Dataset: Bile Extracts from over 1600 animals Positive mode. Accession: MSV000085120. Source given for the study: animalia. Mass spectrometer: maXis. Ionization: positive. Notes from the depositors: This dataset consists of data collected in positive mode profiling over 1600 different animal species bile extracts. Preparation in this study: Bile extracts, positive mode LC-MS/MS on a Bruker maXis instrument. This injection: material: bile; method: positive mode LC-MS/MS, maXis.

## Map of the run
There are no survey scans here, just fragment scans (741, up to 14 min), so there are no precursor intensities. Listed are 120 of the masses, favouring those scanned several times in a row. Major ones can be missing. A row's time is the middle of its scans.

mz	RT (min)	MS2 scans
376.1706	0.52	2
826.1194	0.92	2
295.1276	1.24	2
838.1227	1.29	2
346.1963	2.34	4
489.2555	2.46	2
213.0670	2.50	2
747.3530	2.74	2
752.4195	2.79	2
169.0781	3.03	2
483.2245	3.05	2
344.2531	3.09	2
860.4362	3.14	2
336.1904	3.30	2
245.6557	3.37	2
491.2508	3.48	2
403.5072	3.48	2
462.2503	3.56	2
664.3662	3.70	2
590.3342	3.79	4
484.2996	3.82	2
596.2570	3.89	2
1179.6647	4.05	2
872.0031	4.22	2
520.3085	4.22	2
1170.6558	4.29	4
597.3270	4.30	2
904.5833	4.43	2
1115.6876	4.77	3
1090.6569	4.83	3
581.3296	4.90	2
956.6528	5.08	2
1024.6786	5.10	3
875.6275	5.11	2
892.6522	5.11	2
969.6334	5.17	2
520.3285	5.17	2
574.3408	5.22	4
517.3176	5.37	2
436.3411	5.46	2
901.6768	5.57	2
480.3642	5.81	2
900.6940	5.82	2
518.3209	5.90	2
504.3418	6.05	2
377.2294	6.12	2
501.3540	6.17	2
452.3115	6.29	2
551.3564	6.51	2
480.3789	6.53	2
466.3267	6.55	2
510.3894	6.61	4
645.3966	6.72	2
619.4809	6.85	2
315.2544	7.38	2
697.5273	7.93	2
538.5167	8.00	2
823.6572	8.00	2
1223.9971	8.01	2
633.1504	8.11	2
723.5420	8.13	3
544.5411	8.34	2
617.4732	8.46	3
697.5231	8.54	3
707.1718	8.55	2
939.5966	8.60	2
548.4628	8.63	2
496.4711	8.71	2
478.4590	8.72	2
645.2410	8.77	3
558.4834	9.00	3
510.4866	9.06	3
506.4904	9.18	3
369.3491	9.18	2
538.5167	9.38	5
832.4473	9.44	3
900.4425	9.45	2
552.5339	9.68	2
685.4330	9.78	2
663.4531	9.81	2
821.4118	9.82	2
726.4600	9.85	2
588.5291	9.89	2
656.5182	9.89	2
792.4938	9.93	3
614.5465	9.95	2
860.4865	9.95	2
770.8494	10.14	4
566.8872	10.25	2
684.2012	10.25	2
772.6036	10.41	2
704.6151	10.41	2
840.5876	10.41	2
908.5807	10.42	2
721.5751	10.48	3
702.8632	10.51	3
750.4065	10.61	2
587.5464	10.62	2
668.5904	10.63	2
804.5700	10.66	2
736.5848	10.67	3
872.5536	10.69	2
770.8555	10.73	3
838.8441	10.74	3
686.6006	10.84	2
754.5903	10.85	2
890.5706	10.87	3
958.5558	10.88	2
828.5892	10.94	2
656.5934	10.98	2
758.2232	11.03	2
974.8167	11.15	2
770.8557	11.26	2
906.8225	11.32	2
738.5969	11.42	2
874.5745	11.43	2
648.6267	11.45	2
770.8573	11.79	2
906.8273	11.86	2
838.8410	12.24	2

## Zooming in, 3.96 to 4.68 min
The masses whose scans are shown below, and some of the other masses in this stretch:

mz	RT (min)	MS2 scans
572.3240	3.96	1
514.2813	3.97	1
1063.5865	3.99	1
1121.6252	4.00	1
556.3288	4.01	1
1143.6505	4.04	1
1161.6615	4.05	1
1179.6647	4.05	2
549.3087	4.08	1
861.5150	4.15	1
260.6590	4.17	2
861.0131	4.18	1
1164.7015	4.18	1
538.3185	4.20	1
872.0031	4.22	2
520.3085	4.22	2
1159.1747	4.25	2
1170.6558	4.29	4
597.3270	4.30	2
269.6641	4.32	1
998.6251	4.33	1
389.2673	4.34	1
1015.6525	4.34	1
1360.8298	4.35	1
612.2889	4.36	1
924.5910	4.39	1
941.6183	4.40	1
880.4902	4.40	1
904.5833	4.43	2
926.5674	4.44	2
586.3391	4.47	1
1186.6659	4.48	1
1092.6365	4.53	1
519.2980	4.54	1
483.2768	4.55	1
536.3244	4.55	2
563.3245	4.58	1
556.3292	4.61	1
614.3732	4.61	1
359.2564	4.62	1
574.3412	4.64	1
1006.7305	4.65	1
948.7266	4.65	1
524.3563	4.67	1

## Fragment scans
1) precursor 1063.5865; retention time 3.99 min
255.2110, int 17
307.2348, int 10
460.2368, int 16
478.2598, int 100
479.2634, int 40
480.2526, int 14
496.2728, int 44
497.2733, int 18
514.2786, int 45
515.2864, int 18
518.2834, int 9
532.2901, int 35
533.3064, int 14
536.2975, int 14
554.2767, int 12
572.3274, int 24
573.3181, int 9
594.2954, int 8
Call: Ion formula probably C52H91N2O16S2+. This scan alone may not settle the call.
Peak assignments:
255.2110 = C19H27+

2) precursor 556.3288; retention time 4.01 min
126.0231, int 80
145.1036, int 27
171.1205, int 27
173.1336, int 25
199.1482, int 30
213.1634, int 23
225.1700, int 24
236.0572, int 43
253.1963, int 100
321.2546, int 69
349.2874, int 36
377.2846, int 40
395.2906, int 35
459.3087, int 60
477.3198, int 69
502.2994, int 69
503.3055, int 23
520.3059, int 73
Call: Composition C29H50NO7S+; not identified further. Class: Steroids and steroid derivatives.
Peak assignments:
520.3059 = C29H46NO5S+
502.2994 = C29H44NO4S+
477.3198 = C28H45O6+
459.3087 = C28H43O5+
349.2874 = C26H37+
225.1700 = C14H25S+
213.1634 = C16H21+
199.1482 = C15H19+
173.1336 = C13H17+
171.1205 = C10H19S+
145.1036 = C8H17S+
126.0231 = C2H8NO3S+

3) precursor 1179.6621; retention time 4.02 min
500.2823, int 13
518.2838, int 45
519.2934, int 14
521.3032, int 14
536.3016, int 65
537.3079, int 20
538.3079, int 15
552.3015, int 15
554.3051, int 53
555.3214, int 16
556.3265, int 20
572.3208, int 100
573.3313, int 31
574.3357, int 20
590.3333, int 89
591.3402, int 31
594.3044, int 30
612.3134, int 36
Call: Ion formula probably C58H103N2O18S2+. Another ion of the same compound would help confirm this. Some main peaks are unassigned, so the spectrum may be mixed.

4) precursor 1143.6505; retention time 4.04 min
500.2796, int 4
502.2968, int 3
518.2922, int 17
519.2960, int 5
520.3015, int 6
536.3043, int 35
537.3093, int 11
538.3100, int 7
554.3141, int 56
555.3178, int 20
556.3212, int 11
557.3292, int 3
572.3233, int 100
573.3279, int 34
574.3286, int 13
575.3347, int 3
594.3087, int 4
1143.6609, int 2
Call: Ion formula probably C58H99N2O16S2+. Another ion of the same compound would help confirm this. Some main peaks are unassigned, so the spectrum may be mixed.

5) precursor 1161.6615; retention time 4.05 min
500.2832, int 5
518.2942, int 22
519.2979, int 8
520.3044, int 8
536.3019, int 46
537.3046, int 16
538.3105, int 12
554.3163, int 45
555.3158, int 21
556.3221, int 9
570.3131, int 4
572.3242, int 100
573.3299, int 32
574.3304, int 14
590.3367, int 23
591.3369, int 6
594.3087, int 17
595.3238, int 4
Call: Ion formula probably C52H104N2NaO20P2+. Another ion of the same compound would help confirm this. Some main peaks are unassigned, so the spectrum may be mixed.

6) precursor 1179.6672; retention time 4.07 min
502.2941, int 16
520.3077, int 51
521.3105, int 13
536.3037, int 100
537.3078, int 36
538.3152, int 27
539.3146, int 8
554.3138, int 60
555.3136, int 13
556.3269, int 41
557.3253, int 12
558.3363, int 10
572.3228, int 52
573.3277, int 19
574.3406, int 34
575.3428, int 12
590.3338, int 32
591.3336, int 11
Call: Ion formula probably C58H103N2O18S2+. Another ion of the same compound would help confirm this. Some main peaks are unassigned, so the spectrum may be mixed.

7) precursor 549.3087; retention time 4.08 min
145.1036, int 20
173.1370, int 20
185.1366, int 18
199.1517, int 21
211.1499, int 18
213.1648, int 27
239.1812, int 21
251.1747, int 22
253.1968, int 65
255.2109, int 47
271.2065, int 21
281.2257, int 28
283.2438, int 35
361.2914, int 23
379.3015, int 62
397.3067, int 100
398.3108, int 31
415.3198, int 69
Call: Ion formula probably C27H49O9S+. Class: Steroids and steroid derivatives.
Peak assignments:
379.3015 = C24H43OS+
361.2914 = C24H41S+
281.2257 = C21H29+
271.2065 = C19H27O+
255.2109 = C19H27+
213.1648 = C16H21+
199.1517 = C12H23S+
185.1366 = C11H21S+
173.1370 = C10H21S+
145.1036 = C8H17S+

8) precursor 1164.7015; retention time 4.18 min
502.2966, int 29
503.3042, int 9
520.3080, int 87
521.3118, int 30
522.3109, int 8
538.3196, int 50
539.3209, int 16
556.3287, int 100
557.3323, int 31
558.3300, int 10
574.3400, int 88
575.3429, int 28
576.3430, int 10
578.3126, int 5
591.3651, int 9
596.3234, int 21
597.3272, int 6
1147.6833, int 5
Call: Ion formula probably C58H106N3O16S2+. Another ion of the same compound would help confirm this. Some main peaks are unassigned, so the spectrum may be mixed.

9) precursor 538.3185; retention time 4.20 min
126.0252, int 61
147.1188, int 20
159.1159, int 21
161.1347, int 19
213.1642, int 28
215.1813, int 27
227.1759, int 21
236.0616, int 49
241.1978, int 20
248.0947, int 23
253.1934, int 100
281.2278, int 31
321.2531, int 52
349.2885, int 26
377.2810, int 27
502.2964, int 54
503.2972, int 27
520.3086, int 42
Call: Composition C29H48NO6S+; not identified further. Class: Steroids and steroid derivatives.
Peak assignments:
520.3086 = C29H46NO5S+
502.2964 = C29H44NO4S+
377.2810 = C27H37O+
349.2885 = C26H37+
253.1934 = C19H25+
236.0616 = C8H14NO5S+
213.1642 = C16H21+
159.1159 = C12H15+

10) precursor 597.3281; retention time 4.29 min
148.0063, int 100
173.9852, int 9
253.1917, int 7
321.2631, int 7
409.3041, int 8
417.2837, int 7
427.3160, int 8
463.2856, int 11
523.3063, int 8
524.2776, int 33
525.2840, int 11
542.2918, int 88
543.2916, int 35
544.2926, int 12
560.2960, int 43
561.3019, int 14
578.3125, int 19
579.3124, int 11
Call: Composition C29H51NNaO8S+; not identified further. What was isolated is the M+1 isotope of that ion.

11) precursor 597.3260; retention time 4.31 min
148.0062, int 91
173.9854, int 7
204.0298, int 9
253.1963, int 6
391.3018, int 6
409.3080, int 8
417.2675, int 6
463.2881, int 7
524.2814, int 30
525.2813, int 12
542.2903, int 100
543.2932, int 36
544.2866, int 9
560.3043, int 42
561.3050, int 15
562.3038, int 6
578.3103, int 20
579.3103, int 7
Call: Composition C29H51NNaO8S+; not identified further. What was isolated is the M+1 isotope of that ion.

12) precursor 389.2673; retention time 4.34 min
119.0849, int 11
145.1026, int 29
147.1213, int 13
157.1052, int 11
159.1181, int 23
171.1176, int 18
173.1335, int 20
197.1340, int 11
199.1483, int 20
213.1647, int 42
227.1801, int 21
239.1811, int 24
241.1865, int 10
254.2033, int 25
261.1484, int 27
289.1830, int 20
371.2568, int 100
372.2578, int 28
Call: Tentatively alpha-Phocaecholic acid, CC(CC(O)C(=O)O)C1CCC2C3C(O)CC4CC(O)CCC4(C)C3CC(O)C12C (C24H40O6, [M+H-2H2O]+). Class: Steroids and steroid derivatives.
Peak assignments:
371.2568 = C24H35O3+
289.1830 = C18H25O3+
261.1484 = C16H21O3+
239.1811 = C18H23+
227.1801 = C17H23+
213.1647 = C16H21+
199.1483 = C15H19+
197.1340 = C15H17+
173.1335 = C13H17+
171.1176 = C13H15+
159.1181 = C12H15+
145.1026 = C11H13+
119.0849 = C9H11+
Ranked candidates for C24H40O6 [M+H-2H2O]+:
alpha-Phocaecholic acid, CC(CC(O)C(=O)O)C1CCC2C3C(O)CC4CC(O)CCC4(C)C3CC(O)C12C (67%)
CC(CC(O)C(=O)O)C1CC(O)C2C3C(O)CC4CC(O)CCC4(C)C3CCC12C (3%)
something else (30%)

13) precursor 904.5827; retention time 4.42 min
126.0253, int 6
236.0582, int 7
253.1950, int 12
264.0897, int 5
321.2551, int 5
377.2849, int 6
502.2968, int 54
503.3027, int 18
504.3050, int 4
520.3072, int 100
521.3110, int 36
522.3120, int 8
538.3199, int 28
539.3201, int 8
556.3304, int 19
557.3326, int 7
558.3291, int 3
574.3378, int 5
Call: Ion formula probably C52H83NNaO10+. Another ion of the same compound would help confirm this.
Peak assignments:
264.0897 = C13H14NO5+
236.0582 = C11H10NO5+

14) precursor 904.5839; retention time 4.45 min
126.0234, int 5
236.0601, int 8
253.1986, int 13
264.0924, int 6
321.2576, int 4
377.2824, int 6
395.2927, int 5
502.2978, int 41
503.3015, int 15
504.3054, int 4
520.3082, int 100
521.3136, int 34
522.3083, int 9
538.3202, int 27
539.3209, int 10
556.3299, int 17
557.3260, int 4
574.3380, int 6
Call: Ion formula probably C52H83NNaO10+. Another ion of the same compound would help confirm this.
Peak assignments:
253.1986 = C19H25+

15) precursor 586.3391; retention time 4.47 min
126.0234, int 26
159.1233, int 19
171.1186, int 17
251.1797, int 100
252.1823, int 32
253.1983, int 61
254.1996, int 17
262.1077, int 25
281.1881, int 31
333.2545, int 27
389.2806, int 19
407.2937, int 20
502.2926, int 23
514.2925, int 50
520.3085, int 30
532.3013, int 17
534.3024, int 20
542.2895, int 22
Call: Ion formula probably C30H52NO8S+.
Peak assignments:
532.3013 = C26H46NO8S+
520.3085 = C29H46NO5S+
407.2937 = C28H39O2+
389.2806 = C28H37O+
281.1881 = C20H25O+
262.1077 = C14H16NO4+
251.1797 = C19H23+
171.1186 = C13H15+
126.0234 = C2H8NO3S+

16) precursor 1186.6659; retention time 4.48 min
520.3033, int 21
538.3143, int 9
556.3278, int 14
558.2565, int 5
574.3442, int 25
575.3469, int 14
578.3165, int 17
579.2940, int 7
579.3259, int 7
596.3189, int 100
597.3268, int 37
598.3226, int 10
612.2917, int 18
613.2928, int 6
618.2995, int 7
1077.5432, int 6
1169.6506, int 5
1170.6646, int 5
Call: Ion formula probably C60H100NO22+. Another ion of the same compound would help confirm this. Some main peaks are unassigned, so the spectrum may be mixed.

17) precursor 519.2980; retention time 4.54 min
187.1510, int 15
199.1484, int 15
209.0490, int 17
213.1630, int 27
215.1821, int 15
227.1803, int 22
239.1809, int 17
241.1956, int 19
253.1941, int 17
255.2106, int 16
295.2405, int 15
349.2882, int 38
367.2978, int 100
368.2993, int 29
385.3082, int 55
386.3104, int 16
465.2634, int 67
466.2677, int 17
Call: C26H47O8S+; most likely C26H46O8S as [M+H]+. No structure assigned. Class: Steroids and steroid derivatives.
Peak assignments:
465.2634 = C26H41O5S+
255.2106 = C19H27+
253.1941 = C19H25+
241.1956 = C18H25+
227.1803 = C17H23+
213.1630 = C16H21+
209.0490 = C7H13O5S+
199.1484 = C15H19+
187.1510 = C11H23S+
Ranked candidates for C26H46O8S [M+H]+:
CC(CCC(CCO)OS(=O)(=O)O)C1CCC2C3C(O)CC4CC(O)CCC4(C)C3CC(O)C12C (10%)
CC(CCC(O)CCOS(=O)(=O)O)C1CCC2C3C(O)CC4CC(O)CCC4(C)C3CC(O)C12C (in silico) (8%)
CC(CCC(O)C(C)OS(=O)(=O)O)C1CCC2C3C(O)CC4CC(O)CCC4(C)C3CC(O)C12C (in silico) (4%)
something else (78%)

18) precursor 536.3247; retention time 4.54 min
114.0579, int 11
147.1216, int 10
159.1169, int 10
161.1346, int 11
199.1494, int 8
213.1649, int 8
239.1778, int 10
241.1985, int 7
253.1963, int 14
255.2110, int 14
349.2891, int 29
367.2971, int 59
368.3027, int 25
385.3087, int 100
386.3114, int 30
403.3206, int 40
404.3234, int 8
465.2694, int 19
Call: Elutes with scan 17, and together they fit one molecule, C26H46O8S, as [M+H]+ there and [M+NH4]+ here. So this ion is probably C26H50NO8S+.

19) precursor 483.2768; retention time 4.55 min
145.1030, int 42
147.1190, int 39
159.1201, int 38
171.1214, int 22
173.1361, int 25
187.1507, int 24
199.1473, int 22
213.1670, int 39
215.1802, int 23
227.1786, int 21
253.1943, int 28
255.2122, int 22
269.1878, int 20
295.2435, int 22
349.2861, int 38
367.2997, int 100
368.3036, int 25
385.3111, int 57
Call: Elutes with scan 17, and the two masses fit one molecule, C26H46O8S, as [M+H]+ there and [M+H-2H2O]+ here. That would make the ion C26H43O6S+.
Peak assignments:
385.3111 = C26H41O2+
367.2997 = C23H43OS+
269.1878 = C19H25O+
253.1943 = C19H25+
227.1786 = C17H23+
215.1802 = C16H23+
213.1670 = C13H25S+
199.1473 = C15H19+
173.1361 = C10H21S+
171.1214 = C10H19S+
159.1201 = C9H19S+
145.1030 = C11H13+

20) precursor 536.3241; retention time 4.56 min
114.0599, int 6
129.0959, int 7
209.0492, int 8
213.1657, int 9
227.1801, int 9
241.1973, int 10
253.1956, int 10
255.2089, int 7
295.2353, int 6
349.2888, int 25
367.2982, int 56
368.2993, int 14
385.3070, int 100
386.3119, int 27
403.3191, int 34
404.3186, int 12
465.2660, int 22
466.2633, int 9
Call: Comes out with scan 17, and the two masses fit one molecule, C26H46O8S, as [M+H]+ there and [M+NH4]+ here. So this ion is probably C26H50NO8S+.

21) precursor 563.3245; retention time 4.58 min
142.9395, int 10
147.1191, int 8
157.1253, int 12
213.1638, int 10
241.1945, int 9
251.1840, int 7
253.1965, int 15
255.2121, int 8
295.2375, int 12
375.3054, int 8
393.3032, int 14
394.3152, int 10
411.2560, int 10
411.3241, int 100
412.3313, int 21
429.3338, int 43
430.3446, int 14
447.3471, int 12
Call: C28H51O9S+; most likely C28H50O9S as [M+H]+. No structure assigned. Some main peaks are unassigned, so the spectrum may be mixed.

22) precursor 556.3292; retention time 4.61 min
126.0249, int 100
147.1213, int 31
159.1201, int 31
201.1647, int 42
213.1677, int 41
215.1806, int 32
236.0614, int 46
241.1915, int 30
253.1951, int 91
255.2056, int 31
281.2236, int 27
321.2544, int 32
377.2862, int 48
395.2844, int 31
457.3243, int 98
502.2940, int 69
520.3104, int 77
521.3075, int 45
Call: C29H50NO7S+; most likely C29H49NO7S as [M+H]+. No structure assigned. Class: Steroids and steroid derivatives. This scan alone may not settle the call.
Peak assignments:
520.3104 = C29H46NO5S+
253.1951 = C19H25+
236.0614 = C8H14NO5S+
215.1806 = C16H23+
213.1677 = C13H25S+
201.1647 = C15H21+
159.1201 = C9H19S+
147.1213 = C8H19S+
Ranked candidates:
CC(CCCC(C)C1CCC2C3C(O)CC4CC(=O)CCC4(C)C3CC(O)C12C)C(=O)NCCS(=O)(=O)O as [M+H]+ (in silico) (15%)
CC(CCCC(C)C1CC(O)C2C3CC(O)C4(O)CC(O)CCC4(C)C3CCC12C)C(=O)NCCS(=O)(=O)O as [M+H-H2O]+ (3%)
something else (82%)

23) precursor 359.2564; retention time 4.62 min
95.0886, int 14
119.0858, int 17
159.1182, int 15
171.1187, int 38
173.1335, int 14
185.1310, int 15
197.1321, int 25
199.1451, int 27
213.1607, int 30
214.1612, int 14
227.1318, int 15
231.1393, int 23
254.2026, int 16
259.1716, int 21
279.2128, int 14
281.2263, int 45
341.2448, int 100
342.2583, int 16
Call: Composition C23H35O3+; not identified further. Class: Steroids and steroid derivatives.
Peak assignments:
341.2448 = C23H33O2+
281.2263 = C21H29+
279.2128 = C21H27+
259.1716 = C17H23O2+
231.1393 = C15H19O2+
197.1321 = C15H17+
185.1310 = C14H17+
173.1335 = C13H17+
171.1187 = C13H15+
159.1182 = C12H15+
119.0858 = C9H11+

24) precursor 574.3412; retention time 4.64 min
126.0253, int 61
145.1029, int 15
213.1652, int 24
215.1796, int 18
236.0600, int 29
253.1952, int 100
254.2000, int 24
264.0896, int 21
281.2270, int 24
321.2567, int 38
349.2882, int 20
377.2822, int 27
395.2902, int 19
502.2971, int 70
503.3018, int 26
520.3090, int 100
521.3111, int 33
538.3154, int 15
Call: [M+H]+ of C29H51NO8S; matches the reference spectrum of CC(CCC(O)C(C)C(=O)NCCS(=O)(=O)O)C1CCC2C3C(O)CC4CC(O)CCC4(C)C3CC(O)C12C. Stereochemistry is not determined.
Peak assignments:
538.3154 = C29H48NO6S+
520.3090 = C29H46NO5S+
502.2971 = C29H44NO4S+
377.2822 = C27H37O+
349.2882 = C26H37+
281.2270 = C21H29+
253.1952 = C19H25+
236.0600 = C8H14NO5S+
215.1796 = C16H23+
213.1652 = C16H21+
145.1029 = C11H13+

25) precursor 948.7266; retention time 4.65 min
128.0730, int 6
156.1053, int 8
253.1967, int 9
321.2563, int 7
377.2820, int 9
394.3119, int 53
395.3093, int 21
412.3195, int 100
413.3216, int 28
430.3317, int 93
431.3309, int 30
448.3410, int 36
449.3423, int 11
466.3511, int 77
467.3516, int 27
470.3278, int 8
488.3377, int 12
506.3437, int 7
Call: Ion formula probably C54H98N3O10+. Another ion of the same compound would help confirm this.
Peak assignments:
253.1967 = C19H25+

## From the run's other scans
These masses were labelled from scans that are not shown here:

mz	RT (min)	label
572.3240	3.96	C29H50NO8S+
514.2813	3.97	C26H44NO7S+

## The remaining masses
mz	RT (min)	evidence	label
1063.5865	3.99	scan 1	tentatively C52H91N2O16S2+
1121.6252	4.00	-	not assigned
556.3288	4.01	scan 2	C29H50NO7S+
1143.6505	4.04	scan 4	tentatively C58H99N2O16S2+ (the spectrum may be mixed)
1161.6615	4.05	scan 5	tentatively C52H104N2NaO20P2+ (the spectrum may be mixed)
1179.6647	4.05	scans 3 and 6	tentatively C58H103N2O18S2+ (the spectrum may be mixed)
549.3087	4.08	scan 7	tentatively C27H49O9S+
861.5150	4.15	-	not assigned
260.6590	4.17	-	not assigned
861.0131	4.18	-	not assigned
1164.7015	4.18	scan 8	tentatively C58H106N3O16S2+ (the spectrum may be mixed)
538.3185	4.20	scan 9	C29H48NO6S+
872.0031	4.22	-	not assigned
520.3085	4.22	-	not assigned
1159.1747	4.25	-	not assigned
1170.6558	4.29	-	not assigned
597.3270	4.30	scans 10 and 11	perhaps an isotope peak of C29H51NNaO8S+
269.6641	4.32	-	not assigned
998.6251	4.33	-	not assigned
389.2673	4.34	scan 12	tentatively alpha-Phocaecholic acid, C24H40O6 [M+H-2H2O]+
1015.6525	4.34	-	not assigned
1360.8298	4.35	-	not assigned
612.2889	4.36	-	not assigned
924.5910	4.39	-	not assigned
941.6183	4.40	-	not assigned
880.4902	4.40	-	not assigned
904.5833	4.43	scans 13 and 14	tentatively C52H83NNaO10+
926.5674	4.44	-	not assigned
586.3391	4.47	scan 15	tentatively C30H52NO8S+
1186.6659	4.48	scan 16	tentatively C60H100NO22+ (the spectrum may be mixed)
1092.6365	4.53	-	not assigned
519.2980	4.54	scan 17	probably C26H46O8S [M+H]+
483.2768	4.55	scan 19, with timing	probably [M+H-2H2O]+ of the molecule that gives 519.2980 (C26H46O8S)
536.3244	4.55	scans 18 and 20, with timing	probably [M+NH4]+ of the molecule that gives 519.2980 (C26H46O8S)
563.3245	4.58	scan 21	probably C28H50O9S [M+H]+ (the spectrum may be mixed)
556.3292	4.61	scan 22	probably C29H49NO7S [M+H]+
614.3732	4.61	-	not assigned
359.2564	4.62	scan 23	C23H35O3+
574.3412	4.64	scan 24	putatively CC(CCC(O)C(C)C(=O)NCCS(=O)(=O)O)C1CCC2C3C(O)CC4CC(O)CCC4(C)C3CC(O)C12C, C29H51NO8S [M+H]+
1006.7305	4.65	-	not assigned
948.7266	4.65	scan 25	tentatively C54H98N3O10+
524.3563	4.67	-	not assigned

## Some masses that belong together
- At 4.54 min, 3 masses probably come from one molecule, C26H46O8S: 519.2980 [M+H]+, 536.3244 [M+NH4]+ and 483.2768 [M+H-2H2O]+.